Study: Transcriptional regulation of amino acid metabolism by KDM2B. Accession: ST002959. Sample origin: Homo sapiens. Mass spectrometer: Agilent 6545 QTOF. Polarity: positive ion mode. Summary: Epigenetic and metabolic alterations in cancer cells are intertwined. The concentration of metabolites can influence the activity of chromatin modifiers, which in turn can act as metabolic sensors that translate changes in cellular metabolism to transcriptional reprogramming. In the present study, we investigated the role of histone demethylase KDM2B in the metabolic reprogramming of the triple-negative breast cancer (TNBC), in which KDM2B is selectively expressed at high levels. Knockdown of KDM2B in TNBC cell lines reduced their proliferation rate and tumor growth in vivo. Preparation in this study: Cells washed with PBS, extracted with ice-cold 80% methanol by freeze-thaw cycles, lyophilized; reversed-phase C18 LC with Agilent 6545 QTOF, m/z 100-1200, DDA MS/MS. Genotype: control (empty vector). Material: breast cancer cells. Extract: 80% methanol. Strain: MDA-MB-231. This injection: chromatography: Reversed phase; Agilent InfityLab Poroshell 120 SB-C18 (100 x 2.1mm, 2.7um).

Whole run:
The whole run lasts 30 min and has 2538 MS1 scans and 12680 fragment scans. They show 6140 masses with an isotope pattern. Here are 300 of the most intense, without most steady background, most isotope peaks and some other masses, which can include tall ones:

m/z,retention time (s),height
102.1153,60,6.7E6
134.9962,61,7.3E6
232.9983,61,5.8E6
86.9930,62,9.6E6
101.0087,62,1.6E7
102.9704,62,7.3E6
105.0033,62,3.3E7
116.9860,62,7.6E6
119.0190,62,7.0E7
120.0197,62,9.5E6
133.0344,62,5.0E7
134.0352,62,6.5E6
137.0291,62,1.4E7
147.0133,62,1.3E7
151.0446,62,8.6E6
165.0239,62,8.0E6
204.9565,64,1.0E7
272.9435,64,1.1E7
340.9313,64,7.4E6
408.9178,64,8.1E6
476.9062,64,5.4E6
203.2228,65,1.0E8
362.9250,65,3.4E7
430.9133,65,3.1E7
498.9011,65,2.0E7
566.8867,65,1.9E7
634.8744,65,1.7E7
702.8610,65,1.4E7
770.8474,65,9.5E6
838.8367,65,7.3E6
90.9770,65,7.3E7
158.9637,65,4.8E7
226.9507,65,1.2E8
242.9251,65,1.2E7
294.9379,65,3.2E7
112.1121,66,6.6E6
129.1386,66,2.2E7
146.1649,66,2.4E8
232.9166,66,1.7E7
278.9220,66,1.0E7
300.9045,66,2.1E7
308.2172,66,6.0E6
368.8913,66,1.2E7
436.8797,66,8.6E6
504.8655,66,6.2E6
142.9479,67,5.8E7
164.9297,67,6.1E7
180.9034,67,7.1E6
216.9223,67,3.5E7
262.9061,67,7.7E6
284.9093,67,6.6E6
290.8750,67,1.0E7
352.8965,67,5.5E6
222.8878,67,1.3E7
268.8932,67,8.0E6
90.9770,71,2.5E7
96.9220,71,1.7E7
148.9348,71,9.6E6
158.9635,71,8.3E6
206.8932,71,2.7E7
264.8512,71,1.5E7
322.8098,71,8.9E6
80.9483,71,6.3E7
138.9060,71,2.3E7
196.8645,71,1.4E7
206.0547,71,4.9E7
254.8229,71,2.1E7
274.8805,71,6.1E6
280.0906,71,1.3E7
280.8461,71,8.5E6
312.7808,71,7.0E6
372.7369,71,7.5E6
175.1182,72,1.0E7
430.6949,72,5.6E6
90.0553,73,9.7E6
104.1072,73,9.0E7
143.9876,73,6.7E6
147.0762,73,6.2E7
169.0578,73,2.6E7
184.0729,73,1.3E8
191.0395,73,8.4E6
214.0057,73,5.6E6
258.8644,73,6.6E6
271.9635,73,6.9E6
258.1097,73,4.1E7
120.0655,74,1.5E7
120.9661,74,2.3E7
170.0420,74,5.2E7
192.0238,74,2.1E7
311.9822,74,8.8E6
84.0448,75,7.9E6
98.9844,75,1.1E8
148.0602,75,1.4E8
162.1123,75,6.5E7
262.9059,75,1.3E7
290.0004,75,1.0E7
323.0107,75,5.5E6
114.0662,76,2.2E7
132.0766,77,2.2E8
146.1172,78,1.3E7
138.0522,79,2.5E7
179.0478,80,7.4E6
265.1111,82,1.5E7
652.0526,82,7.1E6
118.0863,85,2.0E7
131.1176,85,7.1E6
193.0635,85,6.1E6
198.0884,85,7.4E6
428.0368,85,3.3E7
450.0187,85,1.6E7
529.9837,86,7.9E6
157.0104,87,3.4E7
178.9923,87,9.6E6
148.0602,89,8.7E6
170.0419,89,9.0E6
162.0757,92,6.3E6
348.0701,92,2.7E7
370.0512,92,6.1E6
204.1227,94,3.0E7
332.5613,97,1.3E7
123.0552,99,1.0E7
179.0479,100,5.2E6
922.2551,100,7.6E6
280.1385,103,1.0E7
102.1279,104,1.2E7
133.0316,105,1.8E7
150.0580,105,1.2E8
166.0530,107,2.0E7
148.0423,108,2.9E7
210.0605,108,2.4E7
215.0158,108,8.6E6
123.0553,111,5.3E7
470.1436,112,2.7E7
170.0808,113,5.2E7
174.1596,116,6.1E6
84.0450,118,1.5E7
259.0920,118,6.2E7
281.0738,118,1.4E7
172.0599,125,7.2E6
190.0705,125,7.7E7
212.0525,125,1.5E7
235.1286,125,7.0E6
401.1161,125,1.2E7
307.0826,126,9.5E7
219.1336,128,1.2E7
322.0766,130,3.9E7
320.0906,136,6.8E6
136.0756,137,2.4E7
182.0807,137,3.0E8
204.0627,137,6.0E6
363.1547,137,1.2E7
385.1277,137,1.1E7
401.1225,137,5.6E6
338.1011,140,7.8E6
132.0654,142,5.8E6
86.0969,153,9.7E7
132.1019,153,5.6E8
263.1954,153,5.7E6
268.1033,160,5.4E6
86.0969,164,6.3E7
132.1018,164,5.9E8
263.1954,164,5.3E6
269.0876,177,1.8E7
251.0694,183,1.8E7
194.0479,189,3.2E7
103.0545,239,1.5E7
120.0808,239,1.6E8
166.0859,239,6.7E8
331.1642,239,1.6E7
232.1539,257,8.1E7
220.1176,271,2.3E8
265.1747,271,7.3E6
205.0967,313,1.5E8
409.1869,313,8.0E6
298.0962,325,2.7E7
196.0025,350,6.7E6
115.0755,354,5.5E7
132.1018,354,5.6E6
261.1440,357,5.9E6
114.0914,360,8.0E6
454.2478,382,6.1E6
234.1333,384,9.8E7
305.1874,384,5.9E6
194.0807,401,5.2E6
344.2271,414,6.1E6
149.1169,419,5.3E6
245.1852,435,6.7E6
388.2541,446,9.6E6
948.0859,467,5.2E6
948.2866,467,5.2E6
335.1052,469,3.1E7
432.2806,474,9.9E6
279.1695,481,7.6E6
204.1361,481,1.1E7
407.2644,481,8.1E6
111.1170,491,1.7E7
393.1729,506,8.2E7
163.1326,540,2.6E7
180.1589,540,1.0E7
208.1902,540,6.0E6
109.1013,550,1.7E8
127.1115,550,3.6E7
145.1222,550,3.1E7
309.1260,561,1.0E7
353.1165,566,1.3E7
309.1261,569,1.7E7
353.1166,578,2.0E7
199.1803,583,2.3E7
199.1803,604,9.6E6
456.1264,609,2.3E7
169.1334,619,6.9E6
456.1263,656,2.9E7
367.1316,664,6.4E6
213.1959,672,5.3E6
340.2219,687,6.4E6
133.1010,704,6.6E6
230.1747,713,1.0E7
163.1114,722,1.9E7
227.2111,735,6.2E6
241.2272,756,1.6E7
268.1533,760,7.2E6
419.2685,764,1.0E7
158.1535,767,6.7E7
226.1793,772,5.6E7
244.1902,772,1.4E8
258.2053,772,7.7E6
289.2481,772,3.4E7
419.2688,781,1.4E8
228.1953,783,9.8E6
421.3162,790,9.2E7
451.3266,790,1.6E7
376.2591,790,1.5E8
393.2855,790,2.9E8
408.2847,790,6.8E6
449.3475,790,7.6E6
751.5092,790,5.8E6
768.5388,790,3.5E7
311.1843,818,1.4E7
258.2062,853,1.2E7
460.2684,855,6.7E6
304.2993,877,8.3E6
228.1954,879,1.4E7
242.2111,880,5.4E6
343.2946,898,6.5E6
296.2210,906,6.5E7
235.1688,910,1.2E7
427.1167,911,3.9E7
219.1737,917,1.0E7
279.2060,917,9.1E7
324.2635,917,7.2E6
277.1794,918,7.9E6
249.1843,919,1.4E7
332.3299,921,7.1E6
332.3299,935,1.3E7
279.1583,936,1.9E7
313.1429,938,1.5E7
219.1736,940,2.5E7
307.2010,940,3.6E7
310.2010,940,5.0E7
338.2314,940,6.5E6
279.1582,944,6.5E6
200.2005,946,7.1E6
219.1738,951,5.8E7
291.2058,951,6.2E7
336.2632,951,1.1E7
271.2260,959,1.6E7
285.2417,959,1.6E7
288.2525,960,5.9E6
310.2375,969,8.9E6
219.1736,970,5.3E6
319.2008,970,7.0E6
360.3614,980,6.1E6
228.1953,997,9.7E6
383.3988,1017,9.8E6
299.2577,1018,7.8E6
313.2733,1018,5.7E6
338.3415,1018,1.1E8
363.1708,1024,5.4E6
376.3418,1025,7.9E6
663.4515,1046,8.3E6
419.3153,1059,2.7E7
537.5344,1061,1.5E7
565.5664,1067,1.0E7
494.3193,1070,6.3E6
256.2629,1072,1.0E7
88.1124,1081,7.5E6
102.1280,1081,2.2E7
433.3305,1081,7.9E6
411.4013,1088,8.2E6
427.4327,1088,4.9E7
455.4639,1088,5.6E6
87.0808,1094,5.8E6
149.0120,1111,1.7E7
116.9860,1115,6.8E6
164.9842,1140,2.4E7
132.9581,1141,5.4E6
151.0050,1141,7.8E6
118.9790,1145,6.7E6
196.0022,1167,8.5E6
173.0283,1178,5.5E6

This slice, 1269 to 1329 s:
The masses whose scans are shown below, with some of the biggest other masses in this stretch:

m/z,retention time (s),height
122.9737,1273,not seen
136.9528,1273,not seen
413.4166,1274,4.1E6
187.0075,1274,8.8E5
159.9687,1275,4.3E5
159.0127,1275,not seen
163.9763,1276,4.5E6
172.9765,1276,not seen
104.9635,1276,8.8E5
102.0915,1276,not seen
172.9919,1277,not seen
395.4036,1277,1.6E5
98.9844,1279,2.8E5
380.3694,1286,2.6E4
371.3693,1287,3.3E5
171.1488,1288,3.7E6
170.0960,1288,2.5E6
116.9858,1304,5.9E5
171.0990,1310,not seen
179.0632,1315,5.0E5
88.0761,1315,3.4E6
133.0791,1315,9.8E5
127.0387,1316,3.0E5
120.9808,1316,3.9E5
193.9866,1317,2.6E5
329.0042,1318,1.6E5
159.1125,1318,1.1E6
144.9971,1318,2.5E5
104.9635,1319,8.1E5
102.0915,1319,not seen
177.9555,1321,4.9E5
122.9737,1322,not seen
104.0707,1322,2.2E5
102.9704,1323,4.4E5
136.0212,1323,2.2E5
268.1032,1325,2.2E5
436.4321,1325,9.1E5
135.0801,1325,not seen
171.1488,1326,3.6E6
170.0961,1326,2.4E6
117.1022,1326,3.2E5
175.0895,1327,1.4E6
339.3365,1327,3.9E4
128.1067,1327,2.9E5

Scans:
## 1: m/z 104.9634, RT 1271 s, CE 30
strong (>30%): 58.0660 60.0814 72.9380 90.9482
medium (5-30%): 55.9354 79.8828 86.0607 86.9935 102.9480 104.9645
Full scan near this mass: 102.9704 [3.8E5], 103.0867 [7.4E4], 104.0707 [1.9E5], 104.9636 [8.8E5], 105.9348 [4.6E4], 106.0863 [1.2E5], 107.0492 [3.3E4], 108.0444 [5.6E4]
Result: Reads as iron adduct ion (FeCH5O2+).

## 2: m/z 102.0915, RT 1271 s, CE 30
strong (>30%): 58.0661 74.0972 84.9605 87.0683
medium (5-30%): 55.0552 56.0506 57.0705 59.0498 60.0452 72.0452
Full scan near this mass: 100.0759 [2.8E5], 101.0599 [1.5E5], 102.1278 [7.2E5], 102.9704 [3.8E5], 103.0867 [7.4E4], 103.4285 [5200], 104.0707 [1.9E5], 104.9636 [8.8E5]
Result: Tentative composition C5H12NO+.
Assigned peaks: m/z 55.0552 C4H7+ (CH5NO lost) | m/z 56.0506 C3H6N+ (C2H6O lost) | m/z 57.0705 C4H9+ (CH3NO lost) | m/z 58.0661 C3H8N+ (C2H4O lost) | m/z 59.0498 C3H7O+ (C2H5N lost) | m/z 60.0452 C2H6NO+ (C3H6 lost) | m/z 72.0452 C3H6NO+ (C2H6 lost) | m/z 74.0972 C4H12N+ (CO lost)

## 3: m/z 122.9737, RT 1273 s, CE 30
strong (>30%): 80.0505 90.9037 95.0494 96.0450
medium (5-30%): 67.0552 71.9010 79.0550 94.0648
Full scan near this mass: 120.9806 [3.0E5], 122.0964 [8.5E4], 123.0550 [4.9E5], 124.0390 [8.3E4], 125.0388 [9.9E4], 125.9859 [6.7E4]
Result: No formula scored well. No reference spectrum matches.

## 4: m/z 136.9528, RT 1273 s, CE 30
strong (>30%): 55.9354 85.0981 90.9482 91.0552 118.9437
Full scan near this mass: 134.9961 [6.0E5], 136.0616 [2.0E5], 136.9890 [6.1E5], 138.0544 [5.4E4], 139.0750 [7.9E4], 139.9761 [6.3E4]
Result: Reads as iron adduct ion (FeCH5O4+).

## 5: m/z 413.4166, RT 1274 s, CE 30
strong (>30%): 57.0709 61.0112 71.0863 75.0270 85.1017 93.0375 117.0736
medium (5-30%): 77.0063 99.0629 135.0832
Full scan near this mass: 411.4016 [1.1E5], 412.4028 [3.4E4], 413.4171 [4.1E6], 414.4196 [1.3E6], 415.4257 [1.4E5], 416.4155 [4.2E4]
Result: Fragments with one fitting formula: 85.1017 C6H13+, 71.0863 C5H11+. No formula scored well. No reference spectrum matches.

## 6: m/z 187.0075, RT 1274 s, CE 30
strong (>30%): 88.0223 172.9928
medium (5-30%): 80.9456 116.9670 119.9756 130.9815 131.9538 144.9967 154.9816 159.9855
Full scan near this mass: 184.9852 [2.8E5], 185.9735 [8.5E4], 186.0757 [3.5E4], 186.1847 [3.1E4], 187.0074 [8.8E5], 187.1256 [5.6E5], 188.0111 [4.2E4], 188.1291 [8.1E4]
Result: Losses from the precursor: CH4O to 154.9816, C2H2O to 144.9967. No formula scored well. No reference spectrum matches.

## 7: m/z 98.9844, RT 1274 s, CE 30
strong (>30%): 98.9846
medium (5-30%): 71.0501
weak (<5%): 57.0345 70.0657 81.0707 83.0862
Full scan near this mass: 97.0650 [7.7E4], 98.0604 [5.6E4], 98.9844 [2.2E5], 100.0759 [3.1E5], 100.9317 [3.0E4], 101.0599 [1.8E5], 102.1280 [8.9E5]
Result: No formula scored well. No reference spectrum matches.

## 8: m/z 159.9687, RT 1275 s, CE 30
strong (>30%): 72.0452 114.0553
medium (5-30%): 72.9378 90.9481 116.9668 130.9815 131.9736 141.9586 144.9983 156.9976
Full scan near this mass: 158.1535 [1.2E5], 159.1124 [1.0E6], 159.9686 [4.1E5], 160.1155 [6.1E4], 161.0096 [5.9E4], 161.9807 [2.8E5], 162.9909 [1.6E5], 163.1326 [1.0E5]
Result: Reads as inorganic or metal-containing ion. A better scan would help confirm this.

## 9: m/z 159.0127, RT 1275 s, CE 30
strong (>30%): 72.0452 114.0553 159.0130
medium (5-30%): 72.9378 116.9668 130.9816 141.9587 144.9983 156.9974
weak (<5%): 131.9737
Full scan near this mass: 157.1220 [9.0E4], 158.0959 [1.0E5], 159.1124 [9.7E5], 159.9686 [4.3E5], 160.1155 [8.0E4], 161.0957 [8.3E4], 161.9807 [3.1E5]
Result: Reads as inorganic or metal-containing ion. A better scan would help confirm this.

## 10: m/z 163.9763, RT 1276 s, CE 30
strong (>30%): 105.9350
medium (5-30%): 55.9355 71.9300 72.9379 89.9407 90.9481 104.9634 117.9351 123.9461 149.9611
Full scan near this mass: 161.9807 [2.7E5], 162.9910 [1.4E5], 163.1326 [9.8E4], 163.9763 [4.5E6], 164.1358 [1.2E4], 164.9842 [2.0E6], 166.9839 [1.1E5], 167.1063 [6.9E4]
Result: Reads as inorganic or metal-containing ion.

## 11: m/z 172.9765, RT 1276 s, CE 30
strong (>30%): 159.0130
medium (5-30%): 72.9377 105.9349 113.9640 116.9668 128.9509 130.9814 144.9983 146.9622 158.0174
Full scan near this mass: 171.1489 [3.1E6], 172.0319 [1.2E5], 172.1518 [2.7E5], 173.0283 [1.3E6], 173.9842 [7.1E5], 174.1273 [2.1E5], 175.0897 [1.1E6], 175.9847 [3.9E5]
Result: Reads as inorganic or metal-containing ion.

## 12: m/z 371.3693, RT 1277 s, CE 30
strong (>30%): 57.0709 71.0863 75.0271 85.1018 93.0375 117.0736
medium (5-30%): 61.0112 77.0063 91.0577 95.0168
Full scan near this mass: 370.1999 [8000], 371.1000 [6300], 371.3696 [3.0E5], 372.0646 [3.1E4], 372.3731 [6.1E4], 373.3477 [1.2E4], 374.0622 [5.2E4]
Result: Fragments with one fitting formula: 85.1018 C6H13+. No formula scored well. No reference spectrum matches.

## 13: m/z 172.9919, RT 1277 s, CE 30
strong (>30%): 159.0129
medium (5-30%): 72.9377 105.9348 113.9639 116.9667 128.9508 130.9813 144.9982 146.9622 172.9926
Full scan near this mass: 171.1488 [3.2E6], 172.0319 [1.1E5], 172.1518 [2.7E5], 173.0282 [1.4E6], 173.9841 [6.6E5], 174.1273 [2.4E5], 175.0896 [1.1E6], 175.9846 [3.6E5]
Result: Reads as inorganic or metal-containing ion.

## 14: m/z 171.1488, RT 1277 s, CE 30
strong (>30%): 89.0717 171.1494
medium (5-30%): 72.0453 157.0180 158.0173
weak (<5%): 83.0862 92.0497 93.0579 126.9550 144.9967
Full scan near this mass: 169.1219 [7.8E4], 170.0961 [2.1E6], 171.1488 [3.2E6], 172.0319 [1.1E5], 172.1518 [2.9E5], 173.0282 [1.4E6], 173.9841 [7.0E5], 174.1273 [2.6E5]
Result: Tentatively 3-Cyclohexyl-1,1-dimethylurea, CN(C)C(=O)NC1CCCCC1 (C9H18N2O, [M+H]+).
Possible structures for C9H18N2O [M+H]+ (probability): 0.64 3-Cyclohexyl-1,1-dimethylurea, CN(C)C(=O)NC1CCCCC1 | 0.36 not listed
Assigned peaks: m/z 72.0453 C3H6NO+ (C6H13N lost) | m/z 83.0862 C6H11+ (C3H8N2O lost) | m/z 89.0717 C3H9N2O+ (C6H10 lost) | m/z 92.0497 C6H6N+ | m/z 171.1494 precursor

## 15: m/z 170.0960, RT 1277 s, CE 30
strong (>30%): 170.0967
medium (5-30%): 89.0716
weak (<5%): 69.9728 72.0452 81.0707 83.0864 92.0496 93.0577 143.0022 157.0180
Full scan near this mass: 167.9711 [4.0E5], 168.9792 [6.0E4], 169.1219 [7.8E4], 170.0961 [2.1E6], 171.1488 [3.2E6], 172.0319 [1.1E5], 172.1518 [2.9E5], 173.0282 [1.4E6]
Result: Ion formula C12H12N+; adduct and structure open.

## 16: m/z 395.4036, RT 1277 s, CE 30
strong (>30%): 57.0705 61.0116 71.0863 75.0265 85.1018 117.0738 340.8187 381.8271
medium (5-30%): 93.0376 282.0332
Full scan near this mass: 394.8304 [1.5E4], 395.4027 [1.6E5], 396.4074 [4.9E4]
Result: Fragments with one fitting formula: 85.1018 C6H13+, 57.0705 C4H9+. No formula scored well. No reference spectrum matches.

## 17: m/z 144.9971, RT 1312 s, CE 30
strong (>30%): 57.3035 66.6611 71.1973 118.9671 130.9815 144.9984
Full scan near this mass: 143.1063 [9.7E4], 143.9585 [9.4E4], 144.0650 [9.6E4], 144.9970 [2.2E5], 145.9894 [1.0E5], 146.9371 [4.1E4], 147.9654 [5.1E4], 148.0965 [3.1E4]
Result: Reads as inorganic or metal-containing ion. A better scan would help confirm this.

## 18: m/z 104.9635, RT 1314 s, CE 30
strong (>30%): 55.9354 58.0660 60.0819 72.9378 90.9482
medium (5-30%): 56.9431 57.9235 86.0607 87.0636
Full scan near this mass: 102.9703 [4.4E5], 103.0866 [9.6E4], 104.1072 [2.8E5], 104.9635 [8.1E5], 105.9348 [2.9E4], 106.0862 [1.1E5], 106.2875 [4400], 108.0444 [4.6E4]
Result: Reads as iron adduct ion (FeCH5O2+).

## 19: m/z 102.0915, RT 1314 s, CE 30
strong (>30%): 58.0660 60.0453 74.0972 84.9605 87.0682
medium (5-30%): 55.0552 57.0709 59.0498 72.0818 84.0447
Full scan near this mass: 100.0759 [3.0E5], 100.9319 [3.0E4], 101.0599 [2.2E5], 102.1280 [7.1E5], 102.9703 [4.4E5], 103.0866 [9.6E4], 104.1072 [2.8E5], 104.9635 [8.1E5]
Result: Tentative composition C5H12NO+.
Assigned peaks: m/z 55.0552 C4H7+ (CH5NO lost) | m/z 57.0709 C4H9+ (CH3NO lost) | m/z 58.0660 C3H8N+ (C2H4O lost) | m/z 59.0498 C3H7O+ (C2H5N lost) | m/z 60.0453 C2H6NO+ (C3H6 lost) | m/z 72.0818 C4H10N+ (CH2O lost) | m/z 74.0972 C4H12N+ (CO lost)

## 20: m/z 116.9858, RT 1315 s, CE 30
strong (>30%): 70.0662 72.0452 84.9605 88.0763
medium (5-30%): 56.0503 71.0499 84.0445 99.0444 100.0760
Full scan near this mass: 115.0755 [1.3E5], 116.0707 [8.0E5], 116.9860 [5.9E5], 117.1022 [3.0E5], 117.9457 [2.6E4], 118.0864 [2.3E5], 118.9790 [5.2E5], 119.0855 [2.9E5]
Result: Losses from the precursor: CH4O to 84.9605. No formula scored well. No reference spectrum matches.

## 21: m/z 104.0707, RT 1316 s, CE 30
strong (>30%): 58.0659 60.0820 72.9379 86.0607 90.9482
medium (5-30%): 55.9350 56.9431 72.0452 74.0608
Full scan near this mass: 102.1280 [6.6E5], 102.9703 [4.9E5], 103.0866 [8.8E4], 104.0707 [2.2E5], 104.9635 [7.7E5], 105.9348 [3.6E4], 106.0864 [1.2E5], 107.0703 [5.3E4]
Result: Ion C4H10NO2+, likely [M+H]+ of C4H9NO2; structure open.
Assigned peaks: m/z 58.0659 C3H8N+ (CH2O2 lost) | m/z 60.0820 C3H10N+ (CO2 lost) | m/z 72.0452 C3H6NO+ (CH4O lost) | m/z 74.0608 C3H8NO+ (CH2O lost) | m/z 86.0607 C4H8NO+ (H2O lost)

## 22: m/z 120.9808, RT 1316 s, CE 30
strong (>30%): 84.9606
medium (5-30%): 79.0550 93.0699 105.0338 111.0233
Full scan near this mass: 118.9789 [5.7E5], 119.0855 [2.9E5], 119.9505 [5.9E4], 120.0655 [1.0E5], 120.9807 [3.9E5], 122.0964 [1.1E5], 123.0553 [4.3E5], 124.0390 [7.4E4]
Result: Reads as calcium adduct ion (CaC2H4NONa+).

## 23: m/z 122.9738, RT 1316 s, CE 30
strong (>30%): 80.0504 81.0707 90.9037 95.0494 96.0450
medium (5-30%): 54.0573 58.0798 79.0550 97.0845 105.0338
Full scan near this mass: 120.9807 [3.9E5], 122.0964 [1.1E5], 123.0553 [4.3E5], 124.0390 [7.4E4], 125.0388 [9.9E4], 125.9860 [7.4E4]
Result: No formula scored well. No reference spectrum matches.

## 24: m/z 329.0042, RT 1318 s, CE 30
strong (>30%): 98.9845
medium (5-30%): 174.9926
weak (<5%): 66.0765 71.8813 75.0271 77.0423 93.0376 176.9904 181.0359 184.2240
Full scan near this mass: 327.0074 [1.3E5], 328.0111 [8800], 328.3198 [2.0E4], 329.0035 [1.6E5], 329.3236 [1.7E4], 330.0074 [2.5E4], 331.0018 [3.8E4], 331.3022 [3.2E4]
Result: Tentative composition C9H19Cl3O4P+. The selected precursor is its M+2 isotope peak.

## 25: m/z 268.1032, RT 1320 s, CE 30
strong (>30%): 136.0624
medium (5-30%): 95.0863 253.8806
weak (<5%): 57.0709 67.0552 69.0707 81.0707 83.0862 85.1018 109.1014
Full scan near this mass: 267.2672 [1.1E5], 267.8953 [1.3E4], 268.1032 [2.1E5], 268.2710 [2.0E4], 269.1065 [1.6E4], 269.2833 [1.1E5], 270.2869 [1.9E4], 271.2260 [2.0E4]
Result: Tentatively Adenosine, Nc1ncnc2c1ncn2C1OC(CO)C(O)C1O (C10H13N5O4, [M+H]+). Class: Purine nucleosides.
Possible structures for C10H13N5O4 [M+H]+ (probability): 0.54 Adenosine, Nc1ncnc2c1ncn2C1OC(CO)C(O)C1O | 0.46 not listed
Assigned peaks: m/z 57.0709 C4H9+ | m/z 83.0862 C6H11+ | m/z 95.0863 C7H11+ | m/z 136.0624 C5H6N5+

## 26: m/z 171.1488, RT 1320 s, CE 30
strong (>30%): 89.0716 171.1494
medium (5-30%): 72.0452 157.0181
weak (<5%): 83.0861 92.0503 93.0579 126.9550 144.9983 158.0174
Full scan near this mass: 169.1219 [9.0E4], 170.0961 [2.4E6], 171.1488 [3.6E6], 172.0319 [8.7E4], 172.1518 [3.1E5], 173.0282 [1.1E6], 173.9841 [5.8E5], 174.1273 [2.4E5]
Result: Tentatively 3-Cyclohexyl-1,1-dimethylurea, CN(C)C(=O)NC1CCCCC1 (C9H18N2O, [M+H]+).
Possible structures for C9H18N2O [M+H]+ (probability): 0.64 3-Cyclohexyl-1,1-dimethylurea, CN(C)C(=O)NC1CCCCC1 | 0.36 not listed
Assigned peaks: m/z 72.0452 C3H6NO+ (C6H13N lost) | m/z 83.0861 C6H11+ (C3H8N2O lost) | m/z 89.0716 C3H9N2O+ (C6H10 lost) | m/z 92.0503 C6H6N+ | m/z 171.1494 precursor

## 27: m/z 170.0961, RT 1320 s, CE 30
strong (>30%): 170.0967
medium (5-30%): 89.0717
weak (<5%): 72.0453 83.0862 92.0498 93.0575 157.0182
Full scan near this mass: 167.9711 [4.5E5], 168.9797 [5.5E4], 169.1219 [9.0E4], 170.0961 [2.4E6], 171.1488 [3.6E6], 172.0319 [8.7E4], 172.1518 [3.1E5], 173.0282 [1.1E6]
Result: Ion formula C12H12N+; adduct and structure open.

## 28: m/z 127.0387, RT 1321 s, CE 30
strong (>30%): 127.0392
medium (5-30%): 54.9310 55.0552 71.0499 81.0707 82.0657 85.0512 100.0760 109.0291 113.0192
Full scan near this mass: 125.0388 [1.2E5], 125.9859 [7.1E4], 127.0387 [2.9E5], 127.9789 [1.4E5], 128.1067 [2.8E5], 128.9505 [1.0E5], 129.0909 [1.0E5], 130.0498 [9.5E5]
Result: Tentative composition C6H7O3+.

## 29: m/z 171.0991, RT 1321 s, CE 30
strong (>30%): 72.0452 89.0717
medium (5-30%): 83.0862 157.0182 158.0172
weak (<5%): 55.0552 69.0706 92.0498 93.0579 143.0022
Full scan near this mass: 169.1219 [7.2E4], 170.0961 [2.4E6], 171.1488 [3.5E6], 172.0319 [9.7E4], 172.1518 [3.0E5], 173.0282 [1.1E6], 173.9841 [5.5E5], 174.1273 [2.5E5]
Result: Tentative composition C12H12N+. The selected precursor is its M+1 isotope peak.

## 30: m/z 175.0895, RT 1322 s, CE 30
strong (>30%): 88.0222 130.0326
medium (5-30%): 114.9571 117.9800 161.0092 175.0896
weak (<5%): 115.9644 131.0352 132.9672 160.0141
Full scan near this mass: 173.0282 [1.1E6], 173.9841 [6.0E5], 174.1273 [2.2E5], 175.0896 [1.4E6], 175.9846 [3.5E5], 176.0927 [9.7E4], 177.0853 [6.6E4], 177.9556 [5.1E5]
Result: Ion C7H15N2OS+, likely [M+H]+ of C7H14N2OS; structure open.
Possible structures for C7H14N2OS [M+H]+ (probability): 0.36 N,N-dimethylmorpholine-4-carbothioamide, CN(C)C(=S)N1CCOCC1 | 0.64 not listed
Assigned peaks: m/z 88.0222 C3H6NS+ (C4H9NO lost) | m/z 130.0326 C5H8NOS+ (C2H7N lost) | m/z 175.0896 precursor

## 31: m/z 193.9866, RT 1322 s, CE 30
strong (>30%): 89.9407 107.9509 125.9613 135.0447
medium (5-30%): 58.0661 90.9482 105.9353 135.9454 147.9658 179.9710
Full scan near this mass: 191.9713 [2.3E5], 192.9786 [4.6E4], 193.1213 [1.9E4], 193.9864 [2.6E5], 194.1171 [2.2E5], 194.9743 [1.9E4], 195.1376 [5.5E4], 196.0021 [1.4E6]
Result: Reads as inorganic or metal-containing ion.

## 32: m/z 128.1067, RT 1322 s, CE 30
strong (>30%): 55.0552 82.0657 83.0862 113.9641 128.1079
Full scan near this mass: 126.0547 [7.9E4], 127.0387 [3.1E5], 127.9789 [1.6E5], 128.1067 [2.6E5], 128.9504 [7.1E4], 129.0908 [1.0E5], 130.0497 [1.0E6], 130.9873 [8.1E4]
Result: Ion C7H14NO+, likely [M+H]+ of C7H13NO; structure open.
Possible structures for C7H13NO [M+H]+ (probability): 0.37 N-Cyclohexylformamide, O=CNC1CCCCC1 | 0.07 Cyclohexanecarboxamide, NC(=O)C1CCCCC1 | 0.56 not listed
Assigned peaks: m/z 55.0552 C4H7+ (C3H7NO lost) | m/z 82.0657 C5H8N+ (C2H6O lost) | m/z 83.0862 C6H11+ (CH3NO lost) | m/z 128.1079 precursor

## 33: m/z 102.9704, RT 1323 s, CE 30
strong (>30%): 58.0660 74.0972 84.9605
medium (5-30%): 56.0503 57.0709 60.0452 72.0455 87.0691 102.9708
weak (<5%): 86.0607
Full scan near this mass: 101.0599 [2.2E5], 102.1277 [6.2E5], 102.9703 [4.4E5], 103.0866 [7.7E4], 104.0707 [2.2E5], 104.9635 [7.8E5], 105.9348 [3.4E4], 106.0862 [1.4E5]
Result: Losses from the precursor: H2O to 84.9605. No formula scored well. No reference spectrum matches.

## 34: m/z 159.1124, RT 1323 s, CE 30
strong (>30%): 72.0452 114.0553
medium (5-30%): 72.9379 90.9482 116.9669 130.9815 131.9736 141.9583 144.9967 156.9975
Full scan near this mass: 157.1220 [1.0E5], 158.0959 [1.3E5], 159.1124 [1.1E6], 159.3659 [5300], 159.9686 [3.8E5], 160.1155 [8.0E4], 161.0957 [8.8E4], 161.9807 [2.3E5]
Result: [M+H]+ of C7H14N2O2; a weak lead is N,N-dimethylmorpholine-4-carboxamide, CN(C)C(=O)N1CCOCC1 or something close to it.
Possible structures for C7H14N2O2 [M+H]+ (probability): 0.48 N,N-dimethylmorpholine-4-carboxamide, CN(C)C(=O)N1CCOCC1 | 0.52 not listed
Assigned peaks: m/z 72.0452 C3H6NO+ (C4H9NO lost) | m/z 114.0553 C5H8NO2+ (C2H7N lost)

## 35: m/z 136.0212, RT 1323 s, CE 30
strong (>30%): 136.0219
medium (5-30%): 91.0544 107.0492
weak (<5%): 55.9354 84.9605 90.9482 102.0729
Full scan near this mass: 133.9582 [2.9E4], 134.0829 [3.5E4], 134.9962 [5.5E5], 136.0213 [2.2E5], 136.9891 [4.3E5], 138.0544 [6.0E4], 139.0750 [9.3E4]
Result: Tentative composition C7H6NS+. A better scan would help confirm this.

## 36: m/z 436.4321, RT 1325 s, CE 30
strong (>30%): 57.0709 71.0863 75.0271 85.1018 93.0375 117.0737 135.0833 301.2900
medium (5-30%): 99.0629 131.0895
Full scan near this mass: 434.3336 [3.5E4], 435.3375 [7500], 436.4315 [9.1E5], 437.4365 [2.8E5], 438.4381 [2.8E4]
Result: Fragments with one fitting formula: 85.1018 C6H13+. No formula scored well. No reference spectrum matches.

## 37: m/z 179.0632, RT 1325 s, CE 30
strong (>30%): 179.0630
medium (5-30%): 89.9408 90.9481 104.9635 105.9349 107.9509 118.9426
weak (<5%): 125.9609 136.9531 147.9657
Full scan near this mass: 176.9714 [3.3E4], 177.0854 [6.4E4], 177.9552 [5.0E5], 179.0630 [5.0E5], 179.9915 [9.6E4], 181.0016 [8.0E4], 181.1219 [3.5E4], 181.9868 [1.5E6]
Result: Reads as inorganic or metal-containing ion.

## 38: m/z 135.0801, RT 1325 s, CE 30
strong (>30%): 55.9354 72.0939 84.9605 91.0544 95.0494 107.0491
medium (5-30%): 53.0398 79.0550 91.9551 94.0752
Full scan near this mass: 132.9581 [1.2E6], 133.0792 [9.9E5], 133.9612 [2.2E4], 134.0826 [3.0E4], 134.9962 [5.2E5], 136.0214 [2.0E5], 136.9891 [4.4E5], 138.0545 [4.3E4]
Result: Ion formula C9H11O+; adduct and structure open.
Assigned peaks: m/z 79.0550 C6H7+ (C3H4O lost) | m/z 91.0544 C7H7+ (C2H4O lost) | m/z 95.0494 C6H7O+ (C3H4 lost) | m/z 107.0491 C7H7O+ (C2H4 lost)

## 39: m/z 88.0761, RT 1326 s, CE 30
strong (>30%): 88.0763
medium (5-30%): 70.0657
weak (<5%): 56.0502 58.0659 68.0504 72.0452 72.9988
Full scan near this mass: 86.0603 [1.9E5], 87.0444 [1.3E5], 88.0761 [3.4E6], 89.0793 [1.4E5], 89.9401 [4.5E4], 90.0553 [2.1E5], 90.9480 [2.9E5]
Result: Ion formula C4H10NO+; adduct and structure open.
Possible structures (probability): 0.28 Diethanolamine, OCCNCCO as [M+H-H2O]+ | 0.05 1,2-dimethylaziridin-2-ol, CN1CC1(C)O as [M+H]+ | 0.04 2-(1-Aziridinyl)ethanol, OCCN1CC1 as [M+H]+ | 0.63 not listed
Assigned peaks: m/z 70.0657 C4H8N+ (H2O lost) | m/z 88.0763 precursor

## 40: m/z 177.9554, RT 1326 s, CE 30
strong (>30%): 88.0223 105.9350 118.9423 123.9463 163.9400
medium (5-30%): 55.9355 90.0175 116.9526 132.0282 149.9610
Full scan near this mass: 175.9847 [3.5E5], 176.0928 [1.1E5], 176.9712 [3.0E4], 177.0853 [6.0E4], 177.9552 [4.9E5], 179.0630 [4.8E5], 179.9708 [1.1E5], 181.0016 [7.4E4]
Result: Reads as inorganic or metal-containing ion.

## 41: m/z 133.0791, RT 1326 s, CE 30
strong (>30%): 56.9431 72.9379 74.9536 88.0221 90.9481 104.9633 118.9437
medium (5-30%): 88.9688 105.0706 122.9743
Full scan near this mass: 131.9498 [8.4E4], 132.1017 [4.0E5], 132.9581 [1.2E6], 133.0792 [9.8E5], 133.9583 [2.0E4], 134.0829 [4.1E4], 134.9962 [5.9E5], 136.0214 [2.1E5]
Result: Tentative composition C5H13N2S+. Much of the strong signal is not assigned to this ion. The spectrum may be mixed.

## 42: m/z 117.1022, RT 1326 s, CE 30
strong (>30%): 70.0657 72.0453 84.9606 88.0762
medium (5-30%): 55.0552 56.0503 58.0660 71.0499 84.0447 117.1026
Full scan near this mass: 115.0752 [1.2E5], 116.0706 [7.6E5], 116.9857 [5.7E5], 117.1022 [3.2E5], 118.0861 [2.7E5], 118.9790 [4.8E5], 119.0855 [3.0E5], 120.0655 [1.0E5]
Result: Ion C5H13N2O+, likely [M+H]+ of C5H12N2O; structure open. The spectrum may be mixed.
Possible structures for C5H12N2O [M+H]+ (probability): 0.56 Tetramethylurea, CN(C)C(=O)N(C)C | 0.44 not listed
Assigned peaks: m/z 55.0552 C4H7+ (CH6N2O lost) | m/z 56.0503 C3H6N+ (C2H7NO lost) | m/z 58.0660 C3H8N+ (C2H5NO lost) | m/z 70.0657 C4H8N+ (CH5NO lost) | m/z 71.0499 C4H7O+ (CH6N2 lost) | m/z 72.0453 C3H6NO+ (C2H7N lost) | m/z 88.0762 C4H10NO+ (CH3N lost) | m/z 117.1026 precursor

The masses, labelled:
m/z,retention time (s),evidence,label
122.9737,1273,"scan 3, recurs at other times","unlabelled (perhaps background, or a peak's tail)"
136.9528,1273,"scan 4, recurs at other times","probably an iron adduct ion (not in the survey scan, so doubtful) (perhaps background, or a peak's tail)"
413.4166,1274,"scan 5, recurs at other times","unlabelled (perhaps background, or a peak's tail)"
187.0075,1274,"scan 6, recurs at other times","unlabelled (perhaps background, or a peak's tail)"
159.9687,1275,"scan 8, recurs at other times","probably an inorganic or metal-containing ion (perhaps background, or a peak's tail)"
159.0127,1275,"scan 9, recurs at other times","probably an inorganic or metal-containing ion (not in the survey scan, so doubtful) (perhaps background, or a peak's tail)"
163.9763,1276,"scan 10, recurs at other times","probably an inorganic or metal-containing ion (perhaps background, or a peak's tail)"
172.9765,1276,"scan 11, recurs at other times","probably an inorganic or metal-containing ion (not in the survey scan, so doubtful) (perhaps background, or a peak's tail)"
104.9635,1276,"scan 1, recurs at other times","probably an iron adduct ion (perhaps background, or a peak's tail)"
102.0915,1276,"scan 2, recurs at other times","tentatively C5H12NO+ (not in the survey scan, so doubtful) (perhaps background, or a peak's tail)"
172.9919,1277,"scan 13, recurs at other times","probably an inorganic or metal-containing ion (not in the survey scan, so doubtful) (perhaps background, or a peak's tail)"
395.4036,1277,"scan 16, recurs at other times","unlabelled (perhaps background, or a peak's tail)"
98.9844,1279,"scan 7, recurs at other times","unlabelled (perhaps background, or a peak's tail)"
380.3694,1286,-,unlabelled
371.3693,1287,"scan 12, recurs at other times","unlabelled (perhaps background, or a peak's tail)"
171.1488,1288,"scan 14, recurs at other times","tentatively 3-Cyclohexyl-1,1-dimethylurea, C9H18N2O [M+H]+ (perhaps background, or a peak's tail)"
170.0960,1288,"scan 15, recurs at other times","probably C12H12N+ (perhaps background, or a peak's tail)"
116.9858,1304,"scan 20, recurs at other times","unlabelled (perhaps background, or a peak's tail)"
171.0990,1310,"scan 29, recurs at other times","perhaps an isotope peak of C12H12N+ (not in the survey scan, so doubtful) (perhaps background, or a peak's tail)"
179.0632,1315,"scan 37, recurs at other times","probably an inorganic or metal-containing ion (perhaps background, or a peak's tail)"
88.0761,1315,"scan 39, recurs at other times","C4H10NO+ (perhaps background, or a peak's tail)"
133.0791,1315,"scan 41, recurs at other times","tentatively C5H13N2S+ (the spectrum may be mixed) (perhaps background, or a peak's tail)"
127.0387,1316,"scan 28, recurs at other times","tentatively C6H7O3+ (perhaps background, or a peak's tail)"
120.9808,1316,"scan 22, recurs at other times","probably a calcium adduct ion (perhaps background, or a peak's tail)"
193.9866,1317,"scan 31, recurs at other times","probably an inorganic or metal-containing ion (perhaps background, or a peak's tail)"
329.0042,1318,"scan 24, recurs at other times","perhaps an isotope peak of C9H19Cl3O4P+ (perhaps background, or a peak's tail)"
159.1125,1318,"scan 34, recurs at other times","tentatively N,N-dimethylmorpholine-4-carboxamide or an isomer, C7H14N2O2 [M+H]+ (perhaps background, or a peak's tail)"
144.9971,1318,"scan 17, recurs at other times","probably an inorganic or metal-containing ion (perhaps background, or a peak's tail)"
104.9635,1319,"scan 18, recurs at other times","probably an iron adduct ion (perhaps background, or a peak's tail)"
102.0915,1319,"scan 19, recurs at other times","tentatively C5H12NO+ (not in the survey scan, so doubtful) (perhaps background, or a peak's tail)"
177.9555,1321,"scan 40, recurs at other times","probably an inorganic or metal-containing ion (perhaps background, or a peak's tail)"
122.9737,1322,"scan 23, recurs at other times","unlabelled (perhaps background, or a peak's tail)"
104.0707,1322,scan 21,probably C4H9NO2 [M+H]+
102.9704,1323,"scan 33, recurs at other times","unlabelled (perhaps background, or a peak's tail)"
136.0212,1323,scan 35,tentatively C7H6NS+
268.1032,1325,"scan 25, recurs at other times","tentatively Adenosine, C10H13N5O4 [M+H]+ (perhaps background, or a peak's tail)"
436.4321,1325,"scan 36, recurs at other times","unlabelled (perhaps background, or a peak's tail)"
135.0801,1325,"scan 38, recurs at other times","C9H11O+ (not in the survey scan, so doubtful) (perhaps background, or a peak's tail)"
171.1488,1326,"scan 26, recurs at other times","tentatively 3-Cyclohexyl-1,1-dimethylurea, C9H18N2O [M+H]+ (perhaps background, or a peak's tail)"
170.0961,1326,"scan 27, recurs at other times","probably C12H12N+ (perhaps background, or a peak's tail)"
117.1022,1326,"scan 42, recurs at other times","probably C5H12N2O [M+H]+ (the spectrum may be mixed) (perhaps background, or a peak's tail)"
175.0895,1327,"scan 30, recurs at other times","probably C7H14N2OS [M+H]+ (perhaps background, or a peak's tail)"
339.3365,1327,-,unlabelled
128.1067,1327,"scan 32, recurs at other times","probably C7H13NO [M+H]+ (perhaps background, or a peak's tail)"